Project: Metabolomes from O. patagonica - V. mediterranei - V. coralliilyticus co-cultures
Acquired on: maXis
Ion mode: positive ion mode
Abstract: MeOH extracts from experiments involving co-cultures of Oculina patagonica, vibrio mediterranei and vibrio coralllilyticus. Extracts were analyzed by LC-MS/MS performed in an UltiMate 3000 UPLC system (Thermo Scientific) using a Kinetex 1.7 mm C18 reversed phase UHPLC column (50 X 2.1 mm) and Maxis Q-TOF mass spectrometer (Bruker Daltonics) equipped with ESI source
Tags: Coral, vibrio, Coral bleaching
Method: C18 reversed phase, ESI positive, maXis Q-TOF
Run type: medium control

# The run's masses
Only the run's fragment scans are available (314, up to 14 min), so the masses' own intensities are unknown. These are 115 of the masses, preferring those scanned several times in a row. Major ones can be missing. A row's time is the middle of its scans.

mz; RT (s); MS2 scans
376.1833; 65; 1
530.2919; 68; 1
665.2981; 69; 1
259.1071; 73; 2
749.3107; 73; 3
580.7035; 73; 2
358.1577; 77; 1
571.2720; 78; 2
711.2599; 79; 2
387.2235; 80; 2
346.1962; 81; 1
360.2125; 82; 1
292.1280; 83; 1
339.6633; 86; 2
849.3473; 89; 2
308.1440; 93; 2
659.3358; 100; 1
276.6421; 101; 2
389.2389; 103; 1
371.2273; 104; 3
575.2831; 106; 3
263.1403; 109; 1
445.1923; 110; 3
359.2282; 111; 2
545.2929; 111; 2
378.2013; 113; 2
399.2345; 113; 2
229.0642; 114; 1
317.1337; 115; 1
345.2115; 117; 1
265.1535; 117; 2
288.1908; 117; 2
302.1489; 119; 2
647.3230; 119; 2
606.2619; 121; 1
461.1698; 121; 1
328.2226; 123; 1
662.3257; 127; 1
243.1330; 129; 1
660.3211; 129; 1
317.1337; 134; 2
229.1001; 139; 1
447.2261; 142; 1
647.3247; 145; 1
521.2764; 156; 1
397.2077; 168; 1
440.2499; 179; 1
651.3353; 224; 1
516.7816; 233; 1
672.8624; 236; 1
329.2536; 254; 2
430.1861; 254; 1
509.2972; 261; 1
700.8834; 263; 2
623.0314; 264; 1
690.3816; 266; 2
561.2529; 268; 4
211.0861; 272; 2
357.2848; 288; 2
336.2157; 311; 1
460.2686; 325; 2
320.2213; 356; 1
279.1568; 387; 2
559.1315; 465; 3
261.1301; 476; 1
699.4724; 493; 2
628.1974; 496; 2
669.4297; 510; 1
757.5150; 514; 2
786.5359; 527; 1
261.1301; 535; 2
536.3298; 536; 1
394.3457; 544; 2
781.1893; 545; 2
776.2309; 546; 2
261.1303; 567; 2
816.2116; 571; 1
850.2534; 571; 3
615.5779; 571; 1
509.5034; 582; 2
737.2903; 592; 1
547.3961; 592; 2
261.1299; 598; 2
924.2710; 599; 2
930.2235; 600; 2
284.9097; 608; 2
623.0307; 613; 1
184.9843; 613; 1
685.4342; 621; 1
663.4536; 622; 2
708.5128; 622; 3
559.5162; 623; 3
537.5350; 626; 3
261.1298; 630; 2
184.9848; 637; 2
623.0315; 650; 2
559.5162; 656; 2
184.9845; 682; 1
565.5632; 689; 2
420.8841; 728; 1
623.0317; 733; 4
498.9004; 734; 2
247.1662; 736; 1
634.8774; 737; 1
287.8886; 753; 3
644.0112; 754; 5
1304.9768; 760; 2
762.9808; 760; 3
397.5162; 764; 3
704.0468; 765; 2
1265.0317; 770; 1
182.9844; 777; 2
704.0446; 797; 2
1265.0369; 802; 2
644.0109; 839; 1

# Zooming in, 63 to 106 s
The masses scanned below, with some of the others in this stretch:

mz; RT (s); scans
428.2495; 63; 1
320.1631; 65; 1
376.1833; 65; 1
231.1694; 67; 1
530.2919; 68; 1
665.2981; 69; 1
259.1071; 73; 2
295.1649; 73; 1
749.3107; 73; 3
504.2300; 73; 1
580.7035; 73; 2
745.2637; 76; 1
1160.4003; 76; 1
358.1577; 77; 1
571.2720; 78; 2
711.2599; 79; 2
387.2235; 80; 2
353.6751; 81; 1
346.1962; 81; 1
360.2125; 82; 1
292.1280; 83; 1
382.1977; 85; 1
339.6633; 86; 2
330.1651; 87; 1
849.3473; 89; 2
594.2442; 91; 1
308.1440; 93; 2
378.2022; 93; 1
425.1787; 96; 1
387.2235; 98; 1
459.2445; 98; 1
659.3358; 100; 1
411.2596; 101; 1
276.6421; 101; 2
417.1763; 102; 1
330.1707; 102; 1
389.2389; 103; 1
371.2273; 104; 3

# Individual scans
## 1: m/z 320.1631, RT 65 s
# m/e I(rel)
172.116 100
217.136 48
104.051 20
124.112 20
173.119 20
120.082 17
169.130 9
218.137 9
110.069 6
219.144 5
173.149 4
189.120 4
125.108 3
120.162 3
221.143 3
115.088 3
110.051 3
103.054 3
Candidate ion formulas, none certain: C13H26N3O4S+, score 0.10. Fragments with one fitting formula: 120.082 C8H10N+. Often a marker: 120.082 (phenylalanine immonium); isomers are possible.

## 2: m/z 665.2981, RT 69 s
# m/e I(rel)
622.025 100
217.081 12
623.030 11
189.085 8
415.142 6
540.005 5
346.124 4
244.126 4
C26H45N6O14+; most likely C26H44N6O14 as [M+H]+. No structure assigned. Much of the strong signal is not assigned to this ion.

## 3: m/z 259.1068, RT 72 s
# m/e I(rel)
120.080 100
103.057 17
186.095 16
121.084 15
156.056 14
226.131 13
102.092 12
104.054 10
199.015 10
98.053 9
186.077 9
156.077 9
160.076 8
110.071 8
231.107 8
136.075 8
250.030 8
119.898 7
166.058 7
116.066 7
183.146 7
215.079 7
Ion formula probably C14H15N2O3+. Another ion of the same compound would help confirm this.
Fragment ions: m/z 160.076 C10H10NO+ (C4H5NO2 lost) | m/z 136.075 C8H10NO+ | m/z 120.080 C8H10N+

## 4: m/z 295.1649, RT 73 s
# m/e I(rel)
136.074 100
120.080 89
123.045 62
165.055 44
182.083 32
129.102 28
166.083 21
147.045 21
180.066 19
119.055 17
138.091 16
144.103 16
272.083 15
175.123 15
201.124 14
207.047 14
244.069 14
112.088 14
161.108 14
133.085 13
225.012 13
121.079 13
C15H23N2O4+; most likely C15H22N2O4 as [M+H]+. No structure assigned.
Fragment ions: m/z 201.124 C9H17N2O3+ (C6H6O lost) | m/z 180.066 C9H10NO3+ | m/z 175.123 C11H15N2+ | m/z 165.055 C9H9O3+ | m/z 161.108 C10H13N2+ | m/z 147.045 C9H7O2+ | m/z 144.103 C7H14NO2+ | m/z 138.091 C8H12NO+ | m/z 129.102 C6H13N2O+ | m/z 123.045 C7H7O2+ | m/z 120.080 C8H10N+

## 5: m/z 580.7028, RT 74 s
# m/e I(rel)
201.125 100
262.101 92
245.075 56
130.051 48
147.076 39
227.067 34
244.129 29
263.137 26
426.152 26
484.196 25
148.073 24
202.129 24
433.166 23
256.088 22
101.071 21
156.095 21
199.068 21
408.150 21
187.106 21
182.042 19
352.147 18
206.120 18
Fragments with one fitting formula: 147.076 C5H11N2O3+, 130.051 C5H8NO3+, 101.071 C4H9N2O+.

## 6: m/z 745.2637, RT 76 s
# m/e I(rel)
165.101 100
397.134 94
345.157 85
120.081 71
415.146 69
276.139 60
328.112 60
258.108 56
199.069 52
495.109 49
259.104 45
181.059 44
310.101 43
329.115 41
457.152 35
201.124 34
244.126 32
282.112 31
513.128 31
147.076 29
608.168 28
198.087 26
Fragments with one fitting formula: 147.076 C5H11N2O3+, 120.081 C8H10N+. Often a marker: 120.081 (phenylalanine immonium); isomers are possible.

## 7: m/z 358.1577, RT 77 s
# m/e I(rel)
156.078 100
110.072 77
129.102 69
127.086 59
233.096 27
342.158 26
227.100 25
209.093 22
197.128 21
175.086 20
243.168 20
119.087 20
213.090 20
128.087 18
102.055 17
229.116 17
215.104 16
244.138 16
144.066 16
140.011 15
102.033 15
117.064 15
Losses from the precursor: C5H7NO3 to 229.116. Fragments with one fitting formula: 144.066 C6H10NO3+, 119.087 C9H11+, 102.055 C4H8NO2+.

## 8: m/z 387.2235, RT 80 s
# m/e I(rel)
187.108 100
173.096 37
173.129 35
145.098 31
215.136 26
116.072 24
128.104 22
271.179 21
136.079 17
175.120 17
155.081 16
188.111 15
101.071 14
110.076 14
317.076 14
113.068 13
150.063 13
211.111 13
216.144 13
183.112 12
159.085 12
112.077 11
Ion formula probably C17H31N4O6+.
Fragment ions: m/z 211.111 C15H15O+ | m/z 187.108 C8H15N2O3+ | m/z 183.112 C9H15N2O2+ | m/z 175.120 C6H15N4O2+ | m/z 173.129 C8H17N2O2+ | m/z 173.096 C12H13O+ | m/z 155.081 C7H11N2O2+ | m/z 145.098 C6H13N2O2+ | m/z 116.072 C5H10NO2+ | m/z 101.071 C4H9N2O+
Possible structures for C17H30N4O6 [M+H]+ (probability): CC(C)C(NC(=O)C(N)C(C)O)C(=O)N1CCCC1C(=O)N(C)CC(=O)O 15% | something else 85%

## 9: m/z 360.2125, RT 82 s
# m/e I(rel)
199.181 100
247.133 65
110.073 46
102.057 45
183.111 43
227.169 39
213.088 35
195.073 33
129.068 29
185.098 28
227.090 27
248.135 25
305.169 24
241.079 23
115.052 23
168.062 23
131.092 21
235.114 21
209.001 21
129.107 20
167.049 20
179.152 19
Unassigned.

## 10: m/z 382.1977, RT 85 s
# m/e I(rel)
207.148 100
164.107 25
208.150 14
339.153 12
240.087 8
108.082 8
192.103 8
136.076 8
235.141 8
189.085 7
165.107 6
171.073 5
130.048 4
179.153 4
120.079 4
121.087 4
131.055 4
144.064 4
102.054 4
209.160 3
Ion formula probably C18H28N3O6+.
Fragment ions: m/z 339.153 C16H23N2O6+ (C2H5N lost) | m/z 240.087 C11H14NO5+ | m/z 207.148 C12H19N2O+ | m/z 192.103 C11H14NO2+ | m/z 179.153 C11H19N2+ | m/z 164.107 C10H14NO+ | m/z 136.076 C8H10NO+ | m/z 121.087 C5H13O3+ | m/z 108.082 C7H10N+

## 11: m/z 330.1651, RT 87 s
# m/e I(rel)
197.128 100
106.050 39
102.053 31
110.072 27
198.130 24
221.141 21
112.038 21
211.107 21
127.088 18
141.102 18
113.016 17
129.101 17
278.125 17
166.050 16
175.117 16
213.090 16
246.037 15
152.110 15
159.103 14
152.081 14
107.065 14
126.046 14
Losses from the precursor: C8H13NO5 to 127.088. Fragments with one fitting formula: 127.088 C6H11N2O+, 106.050 C3H8NO3+.

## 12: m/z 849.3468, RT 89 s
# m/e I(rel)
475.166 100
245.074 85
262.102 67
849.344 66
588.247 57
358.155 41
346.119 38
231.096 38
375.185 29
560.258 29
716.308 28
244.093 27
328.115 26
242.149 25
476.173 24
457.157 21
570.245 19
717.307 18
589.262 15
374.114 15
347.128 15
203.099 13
Ion formula probably C33H53N8O18+.
Fragment ions: m/z 849.344 C33H53N8O18+ (precursor) | m/z 717.307 C28H45N8O14+ | m/z 242.149 C11H20N3O3+

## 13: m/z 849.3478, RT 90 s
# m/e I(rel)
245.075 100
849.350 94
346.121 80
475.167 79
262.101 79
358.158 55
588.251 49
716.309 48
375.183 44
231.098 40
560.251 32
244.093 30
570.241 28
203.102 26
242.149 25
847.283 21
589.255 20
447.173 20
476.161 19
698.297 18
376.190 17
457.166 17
Ion formula probably C33H53N8O18+.
Fragment ions: m/z 849.350 C33H53N8O18+ (precursor) | m/z 242.149 C11H20N3O3+

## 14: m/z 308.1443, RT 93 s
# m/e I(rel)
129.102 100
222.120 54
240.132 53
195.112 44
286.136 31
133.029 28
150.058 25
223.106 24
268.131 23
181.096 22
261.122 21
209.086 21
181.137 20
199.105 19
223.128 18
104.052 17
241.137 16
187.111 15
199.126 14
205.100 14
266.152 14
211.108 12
Candidate ion formulas, none certain: C11H22N3O7+, score 0.08.

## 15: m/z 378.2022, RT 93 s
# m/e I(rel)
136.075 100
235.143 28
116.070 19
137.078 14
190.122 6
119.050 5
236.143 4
[M+H]+ of C19H27N3O5; probably Tyr-Val-Pro, CC(C)C(NC(=O)C(N)Cc1ccc(O)cc1)C(=O)N1CCCC1C(=O)O or a near isomer.
Fragment ions: m/z 235.143 C13H19N2O2+ | m/z 190.122 C12H16NO+ | m/z 136.075 C8H10NO+ | m/z 119.050 C8H7O+ | m/z 116.070 C5H10NO2+

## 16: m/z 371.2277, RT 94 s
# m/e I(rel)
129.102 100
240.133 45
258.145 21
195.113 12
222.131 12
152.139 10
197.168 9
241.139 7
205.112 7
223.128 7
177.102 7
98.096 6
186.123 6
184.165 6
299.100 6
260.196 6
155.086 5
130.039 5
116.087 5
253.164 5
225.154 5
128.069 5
Ion formula probably C17H31N4O5+.
Fragment ions: m/z 260.196 C12H26N3O3+ | m/z 258.145 C11H20N3O4+ | m/z 253.164 C12H21N4O2+ | m/z 240.133 C11H18N3O3+ | m/z 223.128 C8H19N2O5+ | m/z 195.113 C10H15N2O2+ | m/z 186.123 C8H16N3O2+ | m/z 177.102 C10H13N2O+ | m/z 155.086 C12H11+ | m/z 130.039 C7H4N3+ | m/z 129.102 C6H13N2O+ | m/z 98.096 C6H12N+

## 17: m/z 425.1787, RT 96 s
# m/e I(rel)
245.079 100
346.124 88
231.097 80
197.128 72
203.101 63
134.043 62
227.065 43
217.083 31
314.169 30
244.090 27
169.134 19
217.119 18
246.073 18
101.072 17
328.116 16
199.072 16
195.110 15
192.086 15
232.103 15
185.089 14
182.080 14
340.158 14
Losses from the precursor: C12H20O10 to 101.072. Fragments with one fitting formula: 101.072 C4H9N2O+.

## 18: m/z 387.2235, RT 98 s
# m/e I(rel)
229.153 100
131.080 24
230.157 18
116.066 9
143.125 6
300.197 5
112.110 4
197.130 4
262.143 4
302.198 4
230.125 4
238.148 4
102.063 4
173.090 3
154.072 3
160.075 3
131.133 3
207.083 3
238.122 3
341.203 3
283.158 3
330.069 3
Ion formula probably C17H31N4O6+.

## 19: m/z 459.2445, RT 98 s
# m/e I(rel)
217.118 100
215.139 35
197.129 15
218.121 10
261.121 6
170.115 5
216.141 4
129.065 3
C20H35N4O8+; most likely C20H34N4O8 as [M+H]+. No structure assigned.
Fragment ions: m/z 217.118 C9H17N2O4+ | m/z 215.139 C10H19N2O3+ | m/z 197.129 C10H17N2O2+
Possible structures for C20H34N4O8 [M+H]+ (probability): CCC(C)C(NC(=O)C(N)CCC(=O)O)C(=O)N1CCCC1C(=O)NC(C(=O)O)C(C)O (in silico) 16% | CC(C)CC(NC(=O)C(N)CCC(=O)O)C(=O)N1CCCC1C(=O)NC(C(=O)O)C(C)O (in silico) 4% | something else 80%

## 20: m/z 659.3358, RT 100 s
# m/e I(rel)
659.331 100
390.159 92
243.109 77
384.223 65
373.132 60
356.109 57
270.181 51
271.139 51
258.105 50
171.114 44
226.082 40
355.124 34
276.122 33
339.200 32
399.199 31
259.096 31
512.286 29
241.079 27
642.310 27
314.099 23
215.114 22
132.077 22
C27H47N8O11+; most likely C27H46N8O11 as [M+H]+. No structure assigned.
Fragment ions: m/z 659.331 C27H47N8O11+ (precursor) | m/z 642.310 C27H44N7O11+ (NH3 lost) | m/z 373.132 C9H21N6O10+ | m/z 270.181 C13H24N3O3+ | m/z 258.105 C5H16N5O7+ | m/z 215.114 C8H15N4O3+ | m/z 171.114 C8H15N2O2+ | m/z 132.077 C4H10N3O2+
Possible structures for C27H46N8O11 [M+H]+ (probability): CCC(C)C(N)C(=O)NCC(=O)NC(C(=O)NC(CC(N)=O)C(=O)NC(CCC(N)=O)C(=O)NC(CCC(=O)O)C(=O)O)C(C)C (in silico) 16% | something else 84%

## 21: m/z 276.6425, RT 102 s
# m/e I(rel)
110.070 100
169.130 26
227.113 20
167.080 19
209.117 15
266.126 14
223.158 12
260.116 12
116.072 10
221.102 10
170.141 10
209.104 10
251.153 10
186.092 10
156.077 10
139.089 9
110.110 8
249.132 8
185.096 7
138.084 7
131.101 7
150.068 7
Unassigned.

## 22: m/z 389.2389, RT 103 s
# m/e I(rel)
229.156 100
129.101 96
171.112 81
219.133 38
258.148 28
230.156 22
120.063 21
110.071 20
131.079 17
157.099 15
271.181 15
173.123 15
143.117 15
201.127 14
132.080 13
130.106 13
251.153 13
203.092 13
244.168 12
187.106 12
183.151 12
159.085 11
Ion formula probably C17H33N4O6+. Another ion of the same compound would help confirm this.
Fragment ions: m/z 230.156 C15H20NO+ | m/z 229.156 C11H21N2O3+ | m/z 219.133 C9H19N2O4+ | m/z 201.127 C14H17O+ | m/z 183.151 C10H19N2O+ | m/z 171.112 C8H15N2O2+ | m/z 143.117 C7H15N2O+ | m/z 132.080 C9H10N+ | m/z 129.101 C6H13N2O+ | m/z 110.071 C5H8N3+

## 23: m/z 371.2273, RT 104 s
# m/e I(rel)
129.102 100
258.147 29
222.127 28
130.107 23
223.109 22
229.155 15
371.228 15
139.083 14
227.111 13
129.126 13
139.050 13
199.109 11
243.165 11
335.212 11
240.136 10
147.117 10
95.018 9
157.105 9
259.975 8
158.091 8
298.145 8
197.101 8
Composition C17H31N4O5+; not identified further. A better scan would help confirm this.
Fragment ions: m/z 371.228 C17H31N4O5+ (precursor) | m/z 229.155 C11H21N2O3+ | m/z 223.109 C11H15N2O3+ | m/z 222.127 C16H16N+ | m/z 199.109 C9H15N2O3+ | m/z 158.091 C6H12N3O2+ | m/z 147.117 C11H15+ | m/z 139.050 C6H7N2O2+ | m/z 129.102 C6H13N2O+

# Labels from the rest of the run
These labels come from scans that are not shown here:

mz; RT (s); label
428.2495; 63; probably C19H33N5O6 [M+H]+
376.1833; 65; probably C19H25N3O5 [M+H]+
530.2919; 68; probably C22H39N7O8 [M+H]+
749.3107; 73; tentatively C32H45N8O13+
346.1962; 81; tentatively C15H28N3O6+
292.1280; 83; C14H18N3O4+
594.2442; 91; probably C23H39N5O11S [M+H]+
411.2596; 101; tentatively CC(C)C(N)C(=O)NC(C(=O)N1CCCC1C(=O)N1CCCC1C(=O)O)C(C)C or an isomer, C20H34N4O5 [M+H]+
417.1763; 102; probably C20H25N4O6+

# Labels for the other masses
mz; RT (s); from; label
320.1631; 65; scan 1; unlabelled
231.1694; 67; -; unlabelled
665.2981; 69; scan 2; probably C26H44N6O14 [M+H]+ (the spectrum may be mixed)
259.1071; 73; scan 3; tentatively C14H15N2O3+
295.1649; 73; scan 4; probably C15H22N2O4 [M+H]+
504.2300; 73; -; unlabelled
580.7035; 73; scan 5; unlabelled
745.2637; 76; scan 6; unlabelled
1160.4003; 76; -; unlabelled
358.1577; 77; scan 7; unlabelled
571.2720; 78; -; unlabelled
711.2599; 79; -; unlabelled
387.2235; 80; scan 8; tentatively C17H31N4O6+
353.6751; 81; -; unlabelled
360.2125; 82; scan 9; unlabelled
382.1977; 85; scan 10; tentatively C18H28N3O6+
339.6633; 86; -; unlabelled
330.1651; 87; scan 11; unlabelled
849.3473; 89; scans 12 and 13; tentatively C33H53N8O18+
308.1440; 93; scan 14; unlabelled
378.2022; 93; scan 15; likely Tyr-Val-Pro or an isomer, C19H27N3O5 [M+H]+
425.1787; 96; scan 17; unlabelled
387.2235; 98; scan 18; tentatively C17H31N4O6+
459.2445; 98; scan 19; probably C20H34N4O8 [M+H]+
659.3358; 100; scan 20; probably C27H46N8O11 [M+H]+
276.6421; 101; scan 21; unlabelled
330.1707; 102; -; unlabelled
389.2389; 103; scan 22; tentatively C17H33N4O6+
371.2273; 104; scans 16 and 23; tentatively C17H31N4O5+